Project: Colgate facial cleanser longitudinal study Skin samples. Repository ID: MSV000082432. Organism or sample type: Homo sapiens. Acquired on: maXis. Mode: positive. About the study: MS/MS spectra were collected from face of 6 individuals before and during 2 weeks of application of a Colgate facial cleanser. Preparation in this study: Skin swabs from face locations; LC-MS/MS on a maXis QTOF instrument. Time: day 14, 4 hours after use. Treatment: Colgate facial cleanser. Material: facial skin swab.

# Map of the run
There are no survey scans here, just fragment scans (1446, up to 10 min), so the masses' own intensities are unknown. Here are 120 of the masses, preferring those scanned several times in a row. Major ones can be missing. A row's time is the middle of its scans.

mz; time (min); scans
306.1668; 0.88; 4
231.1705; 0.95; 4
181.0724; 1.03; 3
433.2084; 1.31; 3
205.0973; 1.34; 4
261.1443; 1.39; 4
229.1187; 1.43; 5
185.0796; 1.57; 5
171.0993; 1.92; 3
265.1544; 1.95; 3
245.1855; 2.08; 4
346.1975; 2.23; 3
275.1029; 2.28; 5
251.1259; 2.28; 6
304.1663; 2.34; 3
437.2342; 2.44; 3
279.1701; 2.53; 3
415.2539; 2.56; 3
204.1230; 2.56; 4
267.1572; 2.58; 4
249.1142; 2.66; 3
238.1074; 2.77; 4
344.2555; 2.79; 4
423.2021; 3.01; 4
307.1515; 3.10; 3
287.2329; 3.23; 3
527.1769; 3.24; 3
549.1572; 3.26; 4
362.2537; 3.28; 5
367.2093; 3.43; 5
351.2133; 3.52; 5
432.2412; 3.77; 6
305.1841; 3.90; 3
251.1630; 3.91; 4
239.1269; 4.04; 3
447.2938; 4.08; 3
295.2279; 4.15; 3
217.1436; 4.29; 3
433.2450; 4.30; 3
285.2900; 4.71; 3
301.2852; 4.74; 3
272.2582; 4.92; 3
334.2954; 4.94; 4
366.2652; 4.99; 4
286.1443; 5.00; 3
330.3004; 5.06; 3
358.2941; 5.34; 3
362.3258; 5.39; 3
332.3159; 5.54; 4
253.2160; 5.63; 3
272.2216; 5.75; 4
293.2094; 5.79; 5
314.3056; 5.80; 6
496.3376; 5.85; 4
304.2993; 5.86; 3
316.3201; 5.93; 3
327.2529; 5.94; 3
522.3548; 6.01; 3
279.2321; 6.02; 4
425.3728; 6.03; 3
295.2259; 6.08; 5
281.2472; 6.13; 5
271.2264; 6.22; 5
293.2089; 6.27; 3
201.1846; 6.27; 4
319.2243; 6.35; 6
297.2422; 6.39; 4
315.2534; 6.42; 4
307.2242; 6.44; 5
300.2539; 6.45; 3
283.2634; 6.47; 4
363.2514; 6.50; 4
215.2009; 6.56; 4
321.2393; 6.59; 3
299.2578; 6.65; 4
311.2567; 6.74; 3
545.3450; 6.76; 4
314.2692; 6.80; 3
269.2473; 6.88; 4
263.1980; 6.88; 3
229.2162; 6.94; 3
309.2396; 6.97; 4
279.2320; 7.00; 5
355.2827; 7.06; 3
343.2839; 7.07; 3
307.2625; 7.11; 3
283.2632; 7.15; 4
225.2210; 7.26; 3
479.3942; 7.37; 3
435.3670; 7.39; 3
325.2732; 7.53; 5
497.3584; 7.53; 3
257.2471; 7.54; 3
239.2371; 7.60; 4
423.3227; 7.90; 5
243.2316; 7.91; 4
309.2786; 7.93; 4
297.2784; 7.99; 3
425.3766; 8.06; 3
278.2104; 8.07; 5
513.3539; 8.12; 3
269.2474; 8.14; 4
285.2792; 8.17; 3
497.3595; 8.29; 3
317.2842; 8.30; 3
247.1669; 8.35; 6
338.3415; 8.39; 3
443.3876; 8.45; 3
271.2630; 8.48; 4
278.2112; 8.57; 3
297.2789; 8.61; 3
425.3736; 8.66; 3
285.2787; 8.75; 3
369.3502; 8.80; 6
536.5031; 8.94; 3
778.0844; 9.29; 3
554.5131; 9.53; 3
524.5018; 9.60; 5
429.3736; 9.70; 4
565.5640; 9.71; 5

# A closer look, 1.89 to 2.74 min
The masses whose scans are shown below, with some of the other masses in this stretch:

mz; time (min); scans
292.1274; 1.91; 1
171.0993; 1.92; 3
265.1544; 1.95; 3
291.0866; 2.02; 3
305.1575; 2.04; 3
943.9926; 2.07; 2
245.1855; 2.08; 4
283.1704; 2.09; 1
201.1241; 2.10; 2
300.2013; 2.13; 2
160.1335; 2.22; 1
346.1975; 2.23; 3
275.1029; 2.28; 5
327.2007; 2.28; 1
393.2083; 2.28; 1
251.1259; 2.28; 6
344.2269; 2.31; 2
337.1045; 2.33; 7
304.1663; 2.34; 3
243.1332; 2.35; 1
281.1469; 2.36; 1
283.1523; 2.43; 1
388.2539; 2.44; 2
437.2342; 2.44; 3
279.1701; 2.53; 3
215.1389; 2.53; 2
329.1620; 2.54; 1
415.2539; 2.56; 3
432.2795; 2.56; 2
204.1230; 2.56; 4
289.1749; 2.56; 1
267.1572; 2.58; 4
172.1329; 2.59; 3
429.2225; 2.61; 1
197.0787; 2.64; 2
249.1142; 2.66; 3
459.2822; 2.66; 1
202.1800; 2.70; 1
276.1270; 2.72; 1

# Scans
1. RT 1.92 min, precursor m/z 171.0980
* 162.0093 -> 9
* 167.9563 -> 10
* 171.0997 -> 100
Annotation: Best ion formula, uncertain: C7H16NaO3+. This scan alone may not settle the call.

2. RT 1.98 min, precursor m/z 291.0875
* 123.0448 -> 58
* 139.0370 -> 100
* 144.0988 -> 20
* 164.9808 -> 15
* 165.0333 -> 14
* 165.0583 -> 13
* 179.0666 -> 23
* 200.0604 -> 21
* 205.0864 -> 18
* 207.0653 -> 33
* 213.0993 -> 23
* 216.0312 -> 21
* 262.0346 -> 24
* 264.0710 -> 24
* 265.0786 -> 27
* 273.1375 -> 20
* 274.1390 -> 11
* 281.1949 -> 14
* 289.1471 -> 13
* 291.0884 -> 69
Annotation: Best ion formula, uncertain: C15H15O6+. Some main peaks are unassigned, so the spectrum may be mixed.

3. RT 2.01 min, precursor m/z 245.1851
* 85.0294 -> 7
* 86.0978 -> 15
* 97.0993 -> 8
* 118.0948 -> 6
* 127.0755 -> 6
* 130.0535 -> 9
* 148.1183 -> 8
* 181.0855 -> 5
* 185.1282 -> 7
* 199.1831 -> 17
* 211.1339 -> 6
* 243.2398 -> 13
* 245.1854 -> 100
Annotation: The ion is C12H25N2O3+. This scan alone may not settle the call.

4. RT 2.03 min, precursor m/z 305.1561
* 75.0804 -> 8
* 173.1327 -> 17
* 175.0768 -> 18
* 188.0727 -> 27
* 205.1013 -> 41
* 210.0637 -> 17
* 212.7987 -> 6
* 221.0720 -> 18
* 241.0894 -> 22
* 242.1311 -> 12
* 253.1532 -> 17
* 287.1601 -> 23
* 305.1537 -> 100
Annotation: Low-mass fragments fit 173.1327 C13H17+, 75.0804 C4H11O+. Formula: undetermined. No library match.

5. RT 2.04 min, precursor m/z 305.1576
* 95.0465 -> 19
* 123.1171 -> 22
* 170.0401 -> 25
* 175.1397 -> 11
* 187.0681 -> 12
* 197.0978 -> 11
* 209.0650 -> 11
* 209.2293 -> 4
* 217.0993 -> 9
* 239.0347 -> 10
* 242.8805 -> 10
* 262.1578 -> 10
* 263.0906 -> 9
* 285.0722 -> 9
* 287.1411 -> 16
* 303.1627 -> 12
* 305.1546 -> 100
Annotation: The ion is C12H26NaO7+. This ion alone may not settle the call.

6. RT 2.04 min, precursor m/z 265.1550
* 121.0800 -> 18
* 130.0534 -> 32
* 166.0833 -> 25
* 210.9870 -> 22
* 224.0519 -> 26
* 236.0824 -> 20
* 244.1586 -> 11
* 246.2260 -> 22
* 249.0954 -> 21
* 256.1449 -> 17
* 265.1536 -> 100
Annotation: The ion is C14H21N2O3+. This scan alone may not settle the call.

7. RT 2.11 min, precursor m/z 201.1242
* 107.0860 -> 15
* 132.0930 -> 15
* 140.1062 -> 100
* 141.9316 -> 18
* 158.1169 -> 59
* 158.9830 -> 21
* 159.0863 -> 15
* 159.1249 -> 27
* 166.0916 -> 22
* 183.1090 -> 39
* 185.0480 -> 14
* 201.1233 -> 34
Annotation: C9H17N2O3+; most likely C9H16N2O3 as [M+H]+. No structure assigned. This scan alone may not settle the call. (p = 0.82).
Annotated peaks: 107.0860 = C8H11+ loss of CH6N2O3 | 140.1062 = C8H14NO+ loss of CH3NO2 | 158.1169 = C8H16NO2+ loss of HNCO | 201.1233 = precursor

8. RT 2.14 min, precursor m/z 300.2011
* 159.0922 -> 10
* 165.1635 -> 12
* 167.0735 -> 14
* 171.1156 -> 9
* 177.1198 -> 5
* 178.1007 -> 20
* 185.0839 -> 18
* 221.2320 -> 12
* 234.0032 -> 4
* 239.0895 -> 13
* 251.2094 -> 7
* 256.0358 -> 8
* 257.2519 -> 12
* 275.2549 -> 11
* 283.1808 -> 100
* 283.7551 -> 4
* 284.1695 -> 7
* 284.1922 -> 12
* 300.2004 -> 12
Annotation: The ion is C12H30NO7+. This scan alone may not settle the call. Some main peaks are unassigned, so the spectrum may be mixed.

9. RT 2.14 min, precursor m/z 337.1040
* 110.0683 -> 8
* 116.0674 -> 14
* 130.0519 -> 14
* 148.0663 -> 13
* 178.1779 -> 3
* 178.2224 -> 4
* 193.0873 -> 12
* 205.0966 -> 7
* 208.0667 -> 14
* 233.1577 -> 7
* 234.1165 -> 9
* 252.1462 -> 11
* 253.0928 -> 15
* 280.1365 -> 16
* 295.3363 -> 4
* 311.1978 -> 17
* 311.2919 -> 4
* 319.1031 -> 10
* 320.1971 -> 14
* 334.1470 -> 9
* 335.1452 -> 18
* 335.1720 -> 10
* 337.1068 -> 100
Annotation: Best ion formula, uncertain: C18H18NaO5+. This ion alone may not settle the call.

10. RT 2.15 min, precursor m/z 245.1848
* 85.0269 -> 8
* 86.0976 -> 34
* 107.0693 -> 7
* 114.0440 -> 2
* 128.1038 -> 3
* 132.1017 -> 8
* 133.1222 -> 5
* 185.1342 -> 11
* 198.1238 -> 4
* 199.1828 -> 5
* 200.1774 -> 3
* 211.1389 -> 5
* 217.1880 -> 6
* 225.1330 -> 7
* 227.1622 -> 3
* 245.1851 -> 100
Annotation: C12H25N2O3+; most likely C12H24N2O3 as [M+H]+. No structure assigned.

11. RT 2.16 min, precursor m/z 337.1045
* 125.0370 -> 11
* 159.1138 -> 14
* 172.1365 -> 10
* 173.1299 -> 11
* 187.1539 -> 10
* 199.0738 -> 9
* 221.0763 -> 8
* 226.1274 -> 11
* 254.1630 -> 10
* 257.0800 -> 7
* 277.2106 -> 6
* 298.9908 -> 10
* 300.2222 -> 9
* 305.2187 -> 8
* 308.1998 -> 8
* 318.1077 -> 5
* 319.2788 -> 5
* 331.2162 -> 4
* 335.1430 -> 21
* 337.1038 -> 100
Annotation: Best ion formula, uncertain: C18H18NaO5+. This ion alone may not settle the call.

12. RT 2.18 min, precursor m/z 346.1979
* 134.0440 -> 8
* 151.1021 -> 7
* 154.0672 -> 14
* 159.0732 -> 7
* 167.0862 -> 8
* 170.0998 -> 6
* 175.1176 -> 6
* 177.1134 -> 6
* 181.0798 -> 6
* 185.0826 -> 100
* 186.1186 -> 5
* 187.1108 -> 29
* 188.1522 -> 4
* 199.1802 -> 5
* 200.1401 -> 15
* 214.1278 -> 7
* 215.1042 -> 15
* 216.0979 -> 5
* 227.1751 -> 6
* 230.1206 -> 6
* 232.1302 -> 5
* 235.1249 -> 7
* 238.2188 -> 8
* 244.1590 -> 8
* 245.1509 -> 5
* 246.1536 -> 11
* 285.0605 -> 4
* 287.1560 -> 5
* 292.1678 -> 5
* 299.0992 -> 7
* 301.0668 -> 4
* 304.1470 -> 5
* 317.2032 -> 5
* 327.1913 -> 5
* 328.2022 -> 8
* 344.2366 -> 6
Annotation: Best ion formula, uncertain: C20H28NO4+. This scan alone may not settle the call. (p = 0.73).
Annotated peaks: 134.0440 = C4H8NO4+ | 167.0862 = C13H11+ | 187.1108 = C13H15O+ | 292.1678 = C20H22NO+ loss of 3 H2O

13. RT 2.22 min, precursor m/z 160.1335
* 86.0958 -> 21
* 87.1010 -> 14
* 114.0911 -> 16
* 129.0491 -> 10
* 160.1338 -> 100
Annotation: The ion is C8H18NO2+. (p = 0.94).
Annotated peaks: 86.0958 = C5H12N+ loss of C3H6O2 | 114.0911 = C6H12NO+ loss of C2H6O | 160.1338 = precursor

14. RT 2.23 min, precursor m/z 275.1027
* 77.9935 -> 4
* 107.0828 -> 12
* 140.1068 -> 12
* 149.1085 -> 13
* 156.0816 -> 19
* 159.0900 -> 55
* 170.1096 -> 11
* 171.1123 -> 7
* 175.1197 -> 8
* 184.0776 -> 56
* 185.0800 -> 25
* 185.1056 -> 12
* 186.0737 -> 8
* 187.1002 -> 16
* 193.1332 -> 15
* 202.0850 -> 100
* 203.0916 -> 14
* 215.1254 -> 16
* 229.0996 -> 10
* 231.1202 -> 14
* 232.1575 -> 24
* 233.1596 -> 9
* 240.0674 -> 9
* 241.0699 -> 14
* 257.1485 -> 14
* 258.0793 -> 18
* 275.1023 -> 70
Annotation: Best ion formula, uncertain: C14H15N2O4+.

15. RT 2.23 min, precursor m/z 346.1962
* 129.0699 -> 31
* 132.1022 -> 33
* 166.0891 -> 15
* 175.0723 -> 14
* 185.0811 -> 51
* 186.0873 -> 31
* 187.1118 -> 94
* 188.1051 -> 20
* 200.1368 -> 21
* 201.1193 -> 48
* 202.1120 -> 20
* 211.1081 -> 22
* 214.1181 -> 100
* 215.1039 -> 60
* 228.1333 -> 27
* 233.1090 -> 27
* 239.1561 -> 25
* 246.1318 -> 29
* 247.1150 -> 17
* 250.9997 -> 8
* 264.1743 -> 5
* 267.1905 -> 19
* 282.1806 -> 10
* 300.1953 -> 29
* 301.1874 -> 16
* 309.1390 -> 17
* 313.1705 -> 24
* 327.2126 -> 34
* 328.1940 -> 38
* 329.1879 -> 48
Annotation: Best ion formula, uncertain: C15H28N3O6+. (p = 0.59).
Annotated peaks: 129.0699 = C10H9+ | 132.1022 = C6H14NO2+ | 175.0723 = C6H11N2O4+ | 185.0811 = C9H13O4+ | 186.0873 = C7H12N3O3+ | 187.1118 = C13H15O+ | 211.1081 = C10H15N2O3+ | 214.1181 = C9H16N3O3+ | 215.1039 = C9H15N2O4+ | 228.1333 = C10H18N3O3+ | 246.1318 = C11H20NO5+ | 282.1806 = C14H24N3O3+ loss of CH2O2 + H2O

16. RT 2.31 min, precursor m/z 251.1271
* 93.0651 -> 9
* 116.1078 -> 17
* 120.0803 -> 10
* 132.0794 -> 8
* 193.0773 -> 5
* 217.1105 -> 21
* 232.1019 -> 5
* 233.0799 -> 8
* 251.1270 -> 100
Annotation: Low-mass fragments fit 120.0803 C8H10N+, 116.1078 C6H14NO+. Possible markers: 120.0803 (phenylalanine immonium). Formula: undetermined. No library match.

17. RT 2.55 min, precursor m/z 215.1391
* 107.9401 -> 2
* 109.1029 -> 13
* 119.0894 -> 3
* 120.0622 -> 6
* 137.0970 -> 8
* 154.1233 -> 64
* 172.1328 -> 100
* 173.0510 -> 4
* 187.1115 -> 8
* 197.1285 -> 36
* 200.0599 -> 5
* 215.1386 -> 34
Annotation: C10H19N2O3+; most likely C10H18N2O3 as [M+H]+. No structure assigned. (p = 0.98).
Structure candidates for C10H18N2O3 [M+H]+, most likely first: 0.39 Dethiobiotin, CC1NC(=O)NC1CCCCCC(=O)O | 0.16 2-[1-[(carbamoylamino)methyl]cyclohexyl]acetic acid, NC(=O)NCC1(CC(=O)O)CCCCC1 | 0.45 other
Annotated peaks: 137.0970 = C9H13O+ loss of CH6N2O2 | 154.1233 = C9H16NO+ loss of CH3NO2 | 172.1328 = C9H18NO2+ loss of HNCO | 197.1285 = C10H17N2O2+ loss of H2O | 215.1386 = precursor

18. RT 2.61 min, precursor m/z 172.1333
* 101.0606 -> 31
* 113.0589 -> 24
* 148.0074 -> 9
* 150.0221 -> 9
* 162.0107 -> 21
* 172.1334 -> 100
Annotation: The ion is C9H18NO2+. May be an in-source fragment. (p = 0.95).
Annotated peaks: 101.0606 = C5H9O2+ loss of C4H9N | 113.0589 = C6H9O2+ loss of C3H9N | 172.1334 = precursor

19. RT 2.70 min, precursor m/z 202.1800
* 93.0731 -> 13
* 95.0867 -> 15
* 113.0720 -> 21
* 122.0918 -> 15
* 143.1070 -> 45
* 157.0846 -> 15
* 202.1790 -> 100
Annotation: Best ion formula, uncertain: C11H24NO2+.

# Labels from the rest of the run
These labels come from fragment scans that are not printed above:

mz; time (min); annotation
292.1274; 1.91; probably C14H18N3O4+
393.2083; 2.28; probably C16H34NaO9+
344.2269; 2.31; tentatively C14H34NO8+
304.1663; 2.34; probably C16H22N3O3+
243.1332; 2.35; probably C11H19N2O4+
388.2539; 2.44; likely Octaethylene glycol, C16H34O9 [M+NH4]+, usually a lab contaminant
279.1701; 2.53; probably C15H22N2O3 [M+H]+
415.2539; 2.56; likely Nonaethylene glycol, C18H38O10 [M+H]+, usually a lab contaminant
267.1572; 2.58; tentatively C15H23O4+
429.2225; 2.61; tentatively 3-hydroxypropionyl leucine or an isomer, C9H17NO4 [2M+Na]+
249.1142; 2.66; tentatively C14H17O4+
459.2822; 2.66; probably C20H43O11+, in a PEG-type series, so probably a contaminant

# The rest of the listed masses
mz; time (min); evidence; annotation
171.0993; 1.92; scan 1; tentatively C7H16NaO3+
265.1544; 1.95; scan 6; probably C14H21N2O3+
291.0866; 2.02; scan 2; tentatively C15H15O6+ (the spectrum may be mixed)
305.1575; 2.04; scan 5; probably C12H26NaO7+
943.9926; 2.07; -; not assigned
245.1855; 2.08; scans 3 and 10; probably C12H24N2O3 [M+H]+
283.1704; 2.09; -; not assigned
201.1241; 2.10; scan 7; probably C9H16N2O3 [M+H]+
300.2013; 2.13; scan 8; probably C12H30NO7+ (the spectrum may be mixed)
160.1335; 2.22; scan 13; C8H18NO2+
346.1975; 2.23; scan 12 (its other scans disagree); tentatively C20H28NO4+
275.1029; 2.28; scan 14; tentatively C14H15N2O4+
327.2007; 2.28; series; likely a PEG-type polymer or detergent, in a series with steps of C2H4O
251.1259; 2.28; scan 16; not assigned
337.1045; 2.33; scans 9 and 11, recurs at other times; tentatively C18H18NaO5+ (perhaps background, or a peak's tail)
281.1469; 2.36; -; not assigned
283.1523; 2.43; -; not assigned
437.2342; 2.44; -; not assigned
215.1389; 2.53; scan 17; probably C10H18N2O3 [M+H]+
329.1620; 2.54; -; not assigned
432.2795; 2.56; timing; probably [M+NH4]+ of the molecule that gives 415.2539 (likely Nonaethylene glycol), usually a lab contaminant
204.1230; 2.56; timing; probably [M+H]+ of the molecule that gives 429.2225 (tentatively 3-hydroxypropionyl leucine or an isomer)
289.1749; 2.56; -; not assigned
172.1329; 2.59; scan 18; C9H18NO2+
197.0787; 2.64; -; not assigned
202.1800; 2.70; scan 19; tentatively C11H24NO2+
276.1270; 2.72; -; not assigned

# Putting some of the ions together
- At 2.56 min, 2 masses probably come from one molecule, likely Nonaethylene glycol (C18H38O10), usually a lab contaminant: 415.2539 [M+H]+ and 432.2795 [M+NH4]+.
- At 2.61 min, 2 masses probably come from one molecule, tentatively 3-hydroxypropionyl leucine or an isomer (C9H17NO4): 429.2225 [2M+Na]+ and 204.1230 [M+H]+.